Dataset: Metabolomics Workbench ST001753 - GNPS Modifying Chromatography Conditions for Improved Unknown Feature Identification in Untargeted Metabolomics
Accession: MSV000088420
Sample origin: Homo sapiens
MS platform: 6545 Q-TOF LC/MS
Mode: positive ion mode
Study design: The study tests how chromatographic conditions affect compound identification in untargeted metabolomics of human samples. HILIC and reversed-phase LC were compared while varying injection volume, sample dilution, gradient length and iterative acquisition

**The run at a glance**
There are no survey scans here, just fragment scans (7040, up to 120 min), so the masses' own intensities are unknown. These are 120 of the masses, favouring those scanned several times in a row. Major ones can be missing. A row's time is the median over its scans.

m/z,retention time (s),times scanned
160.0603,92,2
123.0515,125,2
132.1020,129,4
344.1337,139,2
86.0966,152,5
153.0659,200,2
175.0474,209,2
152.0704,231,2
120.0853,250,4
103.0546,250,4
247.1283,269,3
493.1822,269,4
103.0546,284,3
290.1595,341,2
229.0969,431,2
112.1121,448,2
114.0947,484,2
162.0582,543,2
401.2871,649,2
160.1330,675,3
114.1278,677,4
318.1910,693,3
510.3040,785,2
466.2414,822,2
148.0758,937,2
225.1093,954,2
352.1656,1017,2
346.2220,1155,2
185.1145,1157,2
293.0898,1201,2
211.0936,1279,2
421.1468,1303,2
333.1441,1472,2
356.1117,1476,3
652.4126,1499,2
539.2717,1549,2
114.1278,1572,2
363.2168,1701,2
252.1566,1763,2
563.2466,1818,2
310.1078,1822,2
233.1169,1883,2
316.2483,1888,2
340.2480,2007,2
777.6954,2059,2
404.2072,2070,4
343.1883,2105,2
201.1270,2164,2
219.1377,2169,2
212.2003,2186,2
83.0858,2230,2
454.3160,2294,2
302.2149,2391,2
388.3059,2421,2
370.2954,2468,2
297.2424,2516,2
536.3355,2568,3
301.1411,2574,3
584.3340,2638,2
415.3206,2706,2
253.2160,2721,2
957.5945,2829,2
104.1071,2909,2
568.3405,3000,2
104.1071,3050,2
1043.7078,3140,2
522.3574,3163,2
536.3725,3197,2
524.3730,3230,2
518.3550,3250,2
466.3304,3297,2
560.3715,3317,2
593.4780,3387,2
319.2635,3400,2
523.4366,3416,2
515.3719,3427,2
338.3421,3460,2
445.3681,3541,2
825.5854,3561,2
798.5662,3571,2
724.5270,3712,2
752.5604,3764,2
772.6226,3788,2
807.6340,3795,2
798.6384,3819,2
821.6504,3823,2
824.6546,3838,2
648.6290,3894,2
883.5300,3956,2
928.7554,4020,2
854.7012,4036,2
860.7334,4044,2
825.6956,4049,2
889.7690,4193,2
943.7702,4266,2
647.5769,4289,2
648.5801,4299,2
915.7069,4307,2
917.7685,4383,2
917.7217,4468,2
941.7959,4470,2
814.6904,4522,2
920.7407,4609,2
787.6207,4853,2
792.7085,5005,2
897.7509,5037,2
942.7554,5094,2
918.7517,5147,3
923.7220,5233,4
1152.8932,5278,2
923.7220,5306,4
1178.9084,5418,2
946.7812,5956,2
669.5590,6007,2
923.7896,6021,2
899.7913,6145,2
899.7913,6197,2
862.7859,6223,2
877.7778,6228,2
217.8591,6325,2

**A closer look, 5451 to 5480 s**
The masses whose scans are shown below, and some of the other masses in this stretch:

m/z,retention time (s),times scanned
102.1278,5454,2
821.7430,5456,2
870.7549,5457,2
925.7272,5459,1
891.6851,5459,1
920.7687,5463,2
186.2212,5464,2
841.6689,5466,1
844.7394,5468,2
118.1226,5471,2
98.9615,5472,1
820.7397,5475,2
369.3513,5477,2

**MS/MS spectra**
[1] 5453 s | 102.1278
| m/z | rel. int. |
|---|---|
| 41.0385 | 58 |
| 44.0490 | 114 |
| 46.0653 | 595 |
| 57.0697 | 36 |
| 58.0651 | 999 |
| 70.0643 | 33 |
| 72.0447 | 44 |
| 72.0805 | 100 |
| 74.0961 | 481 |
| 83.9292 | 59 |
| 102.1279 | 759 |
Tentatively Triethylamine, CCN(CC)CC or a related isomer (C6H15N, [M+H]+). Confidence 0.50.
Fragment ions: 102.1279 C6H16N+ (precursor) | 74.0961 C4H12N+ loss of C2H4 | 72.0805 C4H10N+ loss of C2H6 | 58.0651 C3H8N+ loss of C3H8 | 46.0653 C2H8N+ loss of C4H8 | 44.0490 C2H6N+ loss of C4H10 | 41.0385 C3H5+
Chance of each structure for C6H15N [M+H]+: 48% Triethylamine, CCN(CC)CC | 52% not listed

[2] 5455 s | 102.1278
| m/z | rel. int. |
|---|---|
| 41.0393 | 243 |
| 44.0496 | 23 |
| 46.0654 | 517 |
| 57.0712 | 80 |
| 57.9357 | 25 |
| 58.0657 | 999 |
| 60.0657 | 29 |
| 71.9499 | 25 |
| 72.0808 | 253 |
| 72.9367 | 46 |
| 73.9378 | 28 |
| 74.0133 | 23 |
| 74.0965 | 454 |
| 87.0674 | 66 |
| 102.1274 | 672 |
Tentatively Triethylamine, CCN(CC)CC or a related isomer (C6H15N, [M+H]+). Confidence 0.50.
Fragment ions: 102.1274 C6H16N+ (precursor) | 74.0965 C4H12N+ loss of C2H4 | 72.0808 C4H10N+ loss of C2H6 | 58.0657 C3H8N+ loss of C3H8 | 46.0654 C2H8N+ loss of C4H8 | 41.0393 C3H5+
Chance of each structure for C6H15N [M+H]+: 48% Triethylamine, CCN(CC)CC | 52% not listed

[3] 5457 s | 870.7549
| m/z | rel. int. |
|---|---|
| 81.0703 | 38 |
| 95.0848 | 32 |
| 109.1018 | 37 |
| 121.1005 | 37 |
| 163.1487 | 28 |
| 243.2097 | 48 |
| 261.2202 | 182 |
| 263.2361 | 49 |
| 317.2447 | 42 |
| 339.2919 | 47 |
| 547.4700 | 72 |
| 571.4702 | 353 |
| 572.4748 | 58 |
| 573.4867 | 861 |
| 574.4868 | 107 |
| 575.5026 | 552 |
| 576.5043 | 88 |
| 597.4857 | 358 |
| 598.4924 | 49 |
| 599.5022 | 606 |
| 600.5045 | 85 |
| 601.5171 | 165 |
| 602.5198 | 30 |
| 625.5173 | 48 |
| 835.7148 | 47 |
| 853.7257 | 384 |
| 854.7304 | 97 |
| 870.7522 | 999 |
Level 3: TG 52:5 | C55H96O6 | [M+NH4]+.
Fragment ions: 870.7522 C55H100NO6+ (precursor) | 853.7257 C55H97O6+ loss of NH3 | 835.7148 C55H95O5+ loss of H2O + NH3 | 625.5173 C41H69O4+ | 601.5171 C39H69O4+ | 599.5022 C39H67O4+ | 597.4857 C39H65O4+ | 575.5026 C37H67O4+ | 573.4867 C37H65O4+ | 571.4702 C37H63O4+ | 547.4700 C35H63O4+ | 263.2361 C18H31O+ | 261.2202 C18H29O+ | 243.2097 C18H27+ | 121.1005 C9H13+ | 109.1018 C8H13+ | 81.0703 C6H9+

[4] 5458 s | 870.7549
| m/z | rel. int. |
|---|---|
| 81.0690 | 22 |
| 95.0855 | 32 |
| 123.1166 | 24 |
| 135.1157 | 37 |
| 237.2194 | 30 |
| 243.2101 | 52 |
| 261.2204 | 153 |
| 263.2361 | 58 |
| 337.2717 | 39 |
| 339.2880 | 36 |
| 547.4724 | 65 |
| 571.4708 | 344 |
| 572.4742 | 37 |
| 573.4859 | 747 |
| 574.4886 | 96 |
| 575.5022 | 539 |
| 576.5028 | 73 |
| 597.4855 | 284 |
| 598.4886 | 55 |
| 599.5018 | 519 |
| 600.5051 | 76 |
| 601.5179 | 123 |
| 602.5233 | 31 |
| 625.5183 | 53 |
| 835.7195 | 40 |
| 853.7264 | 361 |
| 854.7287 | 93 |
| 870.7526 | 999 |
Level 3: TG 52:5 | C55H96O6 | [M+NH4]+.
Fragment ions: 870.7526 C55H100NO6+ (precursor) | 853.7264 C55H97O6+ loss of NH3 | 835.7195 C55H95O5+ loss of H2O + NH3 | 625.5183 C41H69O4+ | 601.5179 C39H69O4+ | 599.5018 C39H67O4+ | 597.4855 C39H65O4+ | 575.5022 C37H67O4+ | 573.4859 C37H65O4+ | 571.4708 C37H63O4+ | 547.4724 C35H63O4+ | 339.2880 C21H39O3+ | 337.2717 C21H37O3+ | 263.2361 C18H31O+ | 261.2204 C18H29O+ | 243.2101 C18H27+ | 135.1157 C10H15+ | 95.0855 C7H11+

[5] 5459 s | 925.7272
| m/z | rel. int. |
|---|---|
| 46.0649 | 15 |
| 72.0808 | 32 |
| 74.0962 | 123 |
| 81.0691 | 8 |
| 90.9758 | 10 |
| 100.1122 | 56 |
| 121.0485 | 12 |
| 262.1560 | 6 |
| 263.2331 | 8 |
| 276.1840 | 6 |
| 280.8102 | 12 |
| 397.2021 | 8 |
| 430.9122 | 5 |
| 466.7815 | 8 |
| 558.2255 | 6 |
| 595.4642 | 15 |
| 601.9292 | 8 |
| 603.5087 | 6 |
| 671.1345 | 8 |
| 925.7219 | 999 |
Composition C59H98NaO6+; not identified further. This ion alone may not settle the call.

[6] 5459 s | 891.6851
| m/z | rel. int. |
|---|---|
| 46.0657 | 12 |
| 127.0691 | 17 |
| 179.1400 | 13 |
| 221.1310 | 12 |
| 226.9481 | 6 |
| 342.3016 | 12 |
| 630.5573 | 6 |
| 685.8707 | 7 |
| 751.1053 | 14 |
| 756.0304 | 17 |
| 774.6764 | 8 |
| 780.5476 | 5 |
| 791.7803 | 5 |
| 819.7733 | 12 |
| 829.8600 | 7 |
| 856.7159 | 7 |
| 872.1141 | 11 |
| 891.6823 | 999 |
Composition C55H96KO6+; not identified further. This ion alone may not settle the call.

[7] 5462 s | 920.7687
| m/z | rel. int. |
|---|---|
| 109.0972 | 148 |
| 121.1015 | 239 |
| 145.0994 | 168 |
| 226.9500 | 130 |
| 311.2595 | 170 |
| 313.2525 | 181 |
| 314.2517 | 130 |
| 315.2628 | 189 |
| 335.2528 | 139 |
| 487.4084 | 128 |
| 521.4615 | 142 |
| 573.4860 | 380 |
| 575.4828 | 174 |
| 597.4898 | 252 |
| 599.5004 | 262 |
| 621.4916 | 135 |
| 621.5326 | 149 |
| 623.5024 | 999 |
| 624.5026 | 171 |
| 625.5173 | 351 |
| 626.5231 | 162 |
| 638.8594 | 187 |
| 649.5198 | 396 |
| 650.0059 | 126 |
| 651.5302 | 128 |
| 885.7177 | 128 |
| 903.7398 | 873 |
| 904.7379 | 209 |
Composition C59H102NO6+; not identified further. Confidence 0.96.
Fragment ions: 904.7379 C58H98NO6+ loss of CH4 | 903.7398 C59H99O6+ loss of NH3 | 651.5302 C43H71O4+ | 649.5198 C43H69O4+ | 625.5173 C41H69O4+ | 623.5024 C41H67O4+ | 621.5326 C38H71NO5+• | 599.5004 C39H67O4+ | 575.4828 C40H63O2+ | 573.4860 C37H65O4+ | 313.2525 C22H33O+ | 311.2595 C22H33N+• | 121.1015 C9H13+

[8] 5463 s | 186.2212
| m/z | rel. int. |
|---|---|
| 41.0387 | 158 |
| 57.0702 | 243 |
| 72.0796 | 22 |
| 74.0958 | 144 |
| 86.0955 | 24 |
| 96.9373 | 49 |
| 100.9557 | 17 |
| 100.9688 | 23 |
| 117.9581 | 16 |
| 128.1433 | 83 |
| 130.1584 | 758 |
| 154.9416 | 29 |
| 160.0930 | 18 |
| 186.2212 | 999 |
Composition C12H28N+; not identified further. Confidence 1.00.
Fragment ions: 186.2212 C12H28N+ (precursor) | 130.1584 C8H20N+ loss of C4H8 | 128.1433 C8H18N+ loss of C4H10 | 74.0958 C4H12N+ | 57.0702 C4H9+ | 41.0387 C3H5+

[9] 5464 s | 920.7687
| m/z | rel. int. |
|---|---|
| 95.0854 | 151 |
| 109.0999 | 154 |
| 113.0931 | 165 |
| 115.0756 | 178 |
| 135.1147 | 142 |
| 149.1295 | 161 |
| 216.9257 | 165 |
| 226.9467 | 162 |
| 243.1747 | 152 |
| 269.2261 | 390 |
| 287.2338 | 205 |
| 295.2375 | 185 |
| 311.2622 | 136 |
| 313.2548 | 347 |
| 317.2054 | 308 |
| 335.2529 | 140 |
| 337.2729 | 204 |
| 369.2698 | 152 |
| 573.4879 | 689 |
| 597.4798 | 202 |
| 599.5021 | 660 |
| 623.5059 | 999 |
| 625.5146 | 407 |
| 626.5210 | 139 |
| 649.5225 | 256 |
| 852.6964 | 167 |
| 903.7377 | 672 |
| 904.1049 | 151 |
triacylglycerol; TG 56:8; C59H98O6; [M+NH4]+.
Fragment ions: 903.7377 C59H99O6+ loss of NH3 | 852.6964 C58H92O4+• | 625.5146 C41H69O4+ | 599.5021 C39H67O4+ | 573.4879 C37H65O4+ | 337.2729 C21H37O3+ | 269.2261 C20H29+ | 243.1747 C17H23O+ | 115.0756 C6H11O2+ | 95.0854 C7H11+

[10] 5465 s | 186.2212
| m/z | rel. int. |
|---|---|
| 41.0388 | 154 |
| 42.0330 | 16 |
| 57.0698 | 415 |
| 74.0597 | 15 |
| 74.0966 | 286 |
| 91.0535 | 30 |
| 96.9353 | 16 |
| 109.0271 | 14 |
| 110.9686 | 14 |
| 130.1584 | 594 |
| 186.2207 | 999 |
Composition C12H28N+; not identified further. Confidence 1.00. Likely class: Organonitrogen compounds.
Fragment ions: 186.2207 C12H28N+ (precursor) | 130.1584 C8H20N+ loss of C4H8 | 74.0966 C4H12N+ | 57.0698 C4H9+ | 41.0388 C3H5+

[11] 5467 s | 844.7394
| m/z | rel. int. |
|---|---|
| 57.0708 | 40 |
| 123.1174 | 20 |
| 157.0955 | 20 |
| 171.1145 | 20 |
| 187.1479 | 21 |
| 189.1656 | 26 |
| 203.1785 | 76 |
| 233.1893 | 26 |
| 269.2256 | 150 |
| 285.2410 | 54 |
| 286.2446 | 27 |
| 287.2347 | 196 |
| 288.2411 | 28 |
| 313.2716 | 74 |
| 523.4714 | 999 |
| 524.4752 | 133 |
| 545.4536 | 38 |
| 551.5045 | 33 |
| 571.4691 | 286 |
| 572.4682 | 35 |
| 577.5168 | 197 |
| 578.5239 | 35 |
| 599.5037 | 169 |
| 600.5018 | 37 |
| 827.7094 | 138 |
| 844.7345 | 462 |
Lipid: TG 50:4 (C53H94O6, [M+NH4]+).
Fragment ions: 844.7345 C53H98NO6+ (precursor) | 827.7094 C53H95O6+ loss of NH3 | 599.5037 C39H67O4+ | 577.5168 C37H69O4+ | 571.4691 C37H63O4+ | 523.4714 C33H63O4+ | 313.2716 C19H37O3+ | 285.2410 C17H33O3+ | 269.2256 C20H29+ | 203.1785 C15H23+

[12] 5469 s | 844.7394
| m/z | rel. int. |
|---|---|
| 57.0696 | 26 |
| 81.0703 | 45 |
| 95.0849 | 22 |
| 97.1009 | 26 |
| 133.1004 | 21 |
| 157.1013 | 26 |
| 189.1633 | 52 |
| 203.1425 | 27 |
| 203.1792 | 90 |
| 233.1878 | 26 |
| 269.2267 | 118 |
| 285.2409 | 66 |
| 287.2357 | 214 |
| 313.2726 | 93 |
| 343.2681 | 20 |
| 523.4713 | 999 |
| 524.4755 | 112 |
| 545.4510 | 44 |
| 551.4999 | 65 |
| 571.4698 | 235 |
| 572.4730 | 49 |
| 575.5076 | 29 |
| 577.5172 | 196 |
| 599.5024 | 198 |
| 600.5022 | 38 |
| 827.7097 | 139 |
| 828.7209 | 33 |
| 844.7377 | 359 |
Lipid: TG 50:4 (C53H94O6, [M+NH4]+).
Fragment ions: 844.7377 C53H98NO6+ (precursor) | 827.7097 C53H95O6+ loss of NH3 | 599.5024 C39H67O4+ | 577.5172 C37H69O4+ | 571.4698 C37H63O4+ | 551.4999 C35H67O4+ | 523.4713 C33H63O4+ | 313.2726 C19H37O3+ | 287.2357 C20H31O+ | 285.2409 C17H33O3+ | 269.2267 C20H29+ | 203.1792 C15H23+ | 189.1633 C14H21+ | 81.0703 C6H9+

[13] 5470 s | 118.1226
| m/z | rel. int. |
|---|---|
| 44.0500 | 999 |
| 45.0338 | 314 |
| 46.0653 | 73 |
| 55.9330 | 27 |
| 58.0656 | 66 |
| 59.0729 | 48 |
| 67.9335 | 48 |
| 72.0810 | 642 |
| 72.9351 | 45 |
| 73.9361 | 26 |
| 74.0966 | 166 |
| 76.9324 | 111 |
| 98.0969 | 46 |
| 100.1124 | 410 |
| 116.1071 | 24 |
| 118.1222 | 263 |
Level 2: N,N-Diethylethanolamine | C6H15NO | [M+H]+ | CCN(CC)CCO.
Fragment ions: 118.1222 C6H16NO+ (precursor) | 100.1124 C6H14N+ loss of H2O | 74.0966 C4H12N+ loss of C2H4O | 72.0810 C4H10N+ loss of C2H6O | 58.0656 C3H8N+ loss of C3H8O | 46.0653 C2H8N+ loss of C4H8O | 45.0338 C2H5O+ loss of C4H11N | 44.0500 C2H6N+ loss of C4H10O

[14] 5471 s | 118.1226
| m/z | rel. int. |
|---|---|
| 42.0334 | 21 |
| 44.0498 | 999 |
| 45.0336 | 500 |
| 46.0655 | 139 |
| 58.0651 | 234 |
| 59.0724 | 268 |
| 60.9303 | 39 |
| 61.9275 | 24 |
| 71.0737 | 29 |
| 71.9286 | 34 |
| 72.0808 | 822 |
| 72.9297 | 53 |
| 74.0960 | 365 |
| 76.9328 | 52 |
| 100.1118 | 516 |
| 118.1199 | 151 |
[M+H]+, C6H15NO, CCN(CC)CCO, N,N-Diethylethanolamine [level 2].
Fragment ions: 100.1118 C6H14N+ loss of H2O | 74.0960 C4H12N+ loss of C2H4O | 72.0808 C4H10N+ loss of C2H6O | 58.0651 C3H8N+ loss of C3H8O | 46.0655 C2H8N+ loss of C4H8O | 45.0336 C2H5O+ loss of C4H11N | 44.0498 C2H6N+ loss of C4H10O

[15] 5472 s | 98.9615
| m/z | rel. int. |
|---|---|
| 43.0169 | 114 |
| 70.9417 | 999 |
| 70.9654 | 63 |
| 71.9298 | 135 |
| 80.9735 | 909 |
Reads as inorganic or metal-containing ion. Confidence 0.80.

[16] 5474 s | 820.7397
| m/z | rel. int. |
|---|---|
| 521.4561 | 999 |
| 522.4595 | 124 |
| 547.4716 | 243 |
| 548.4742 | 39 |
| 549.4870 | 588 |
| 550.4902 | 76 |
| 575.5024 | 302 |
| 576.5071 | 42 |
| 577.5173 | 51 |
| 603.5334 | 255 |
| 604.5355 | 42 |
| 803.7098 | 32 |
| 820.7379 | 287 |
triacylglycerol; TG 48:2; C51H94O6; [M+NH4]+.
Fragment ions: 820.7379 C51H98NO6+ (precursor) | 603.5334 C39H71O4+ | 577.5173 C37H69O4+ | 575.5024 C37H67O4+ | 549.4870 C35H65O4+ | 547.4716 C35H63O4+ | 521.4561 C33H61O4+

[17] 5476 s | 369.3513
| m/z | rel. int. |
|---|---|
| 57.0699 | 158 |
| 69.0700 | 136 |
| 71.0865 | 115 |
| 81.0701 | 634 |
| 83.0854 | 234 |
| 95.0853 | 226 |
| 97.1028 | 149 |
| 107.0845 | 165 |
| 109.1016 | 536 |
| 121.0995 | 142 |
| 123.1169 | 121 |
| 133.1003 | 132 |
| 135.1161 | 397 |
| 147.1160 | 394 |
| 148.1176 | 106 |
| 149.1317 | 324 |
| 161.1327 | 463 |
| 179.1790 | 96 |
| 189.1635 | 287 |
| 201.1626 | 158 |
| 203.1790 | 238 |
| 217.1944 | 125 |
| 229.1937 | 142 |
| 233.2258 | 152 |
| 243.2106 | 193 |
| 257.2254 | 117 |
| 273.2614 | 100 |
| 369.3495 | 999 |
Composition C27H45+; not identified further. Confidence 1.00.
Fragment ions: 369.3495 C27H45+ (precursor) | 257.2254 C19H29+ | 243.2106 C18H27+ | 233.2258 C17H29+ | 229.1937 C17H25+ | 217.1944 C16H25+ | 203.1790 C15H23+ | 201.1626 C15H21+ | 189.1635 C14H21+ | 179.1790 C13H23+ | 161.1327 C12H17+ | 149.1317 C11H17+ | 147.1160 C11H15+ | 135.1161 C10H15+ | 133.1003 C10H13+ | 123.1169 C9H15+ | 109.1016 C8H13+ | 107.0845 C8H11+ | 95.0853 C7H11+ | 83.0854 C6H11+ | 81.0701 C6H9+ | 69.0700 C5H9+ | 57.0699 C4H9+

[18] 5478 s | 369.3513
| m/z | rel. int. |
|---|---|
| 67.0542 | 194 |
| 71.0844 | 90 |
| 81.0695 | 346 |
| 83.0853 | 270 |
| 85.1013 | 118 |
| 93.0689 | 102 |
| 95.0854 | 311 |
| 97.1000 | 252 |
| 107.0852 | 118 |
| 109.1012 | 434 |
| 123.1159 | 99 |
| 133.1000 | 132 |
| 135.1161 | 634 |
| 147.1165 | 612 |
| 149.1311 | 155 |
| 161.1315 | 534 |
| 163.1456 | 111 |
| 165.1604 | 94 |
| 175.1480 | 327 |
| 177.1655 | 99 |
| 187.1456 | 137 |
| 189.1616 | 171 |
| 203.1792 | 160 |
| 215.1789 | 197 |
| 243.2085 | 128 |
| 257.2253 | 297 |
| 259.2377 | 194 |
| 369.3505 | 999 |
Composition C27H45+; not identified further. Confidence 1.00. Likely class: Steroids and steroid derivatives.
Fragment ions: 369.3505 C27H45+ (precursor) | 257.2253 C19H29+ | 215.1789 C16H23+ | 203.1792 C15H23+ | 175.1480 C13H19+ | 161.1315 C12H17+ | 147.1165 C11H15+ | 135.1161 C10H15+ | 133.1000 C10H13+ | 123.1159 C9H15+ | 109.1012 C8H13+ | 107.0852 C8H11+ | 97.1000 C7H13+ | 95.0854 C7H11+ | 93.0689 C7H9+ | 85.1013 C6H13+ | 83.0853 C6H11+ | 81.0695 C6H9+ | 71.0844 C5H11+ | 67.0542 C5H7+

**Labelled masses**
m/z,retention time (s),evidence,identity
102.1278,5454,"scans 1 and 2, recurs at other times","tentatively Triethylamine or an isomer, C6H15N [M+H]+, usually a lab contaminant (perhaps background, or a peak's tail)"
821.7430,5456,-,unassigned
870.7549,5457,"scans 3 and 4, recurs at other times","TG 52:5, C55H96O6 [M+NH4]+ (perhaps background, or a peak's tail)"
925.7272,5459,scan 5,probably C59H98NaO6+
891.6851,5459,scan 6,probably C55H96KO6+
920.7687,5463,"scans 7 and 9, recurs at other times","TG 56:8, C59H98O6 [M+NH4]+ (perhaps background, or a peak's tail)"
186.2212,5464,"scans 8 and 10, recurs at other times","C12H28N+ (perhaps background, or a peak's tail)"
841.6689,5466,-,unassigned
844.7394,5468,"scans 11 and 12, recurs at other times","TG 50:4, C53H94O6 [M+NH4]+ (perhaps background, or a peak's tail)"
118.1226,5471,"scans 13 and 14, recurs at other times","putatively N,N-Diethylethanolamine, C6H15NO [M+H]+, usually a lab contaminant (perhaps background, or a peak's tail)"
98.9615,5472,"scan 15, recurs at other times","probably an inorganic or metal-containing ion (perhaps background, or a peak's tail)"
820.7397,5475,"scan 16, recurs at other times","TG 48:2, C51H94O6 [M+NH4]+ (perhaps background, or a peak's tail)"
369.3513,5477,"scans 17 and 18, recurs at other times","C27H45+ (perhaps background, or a peak's tail)"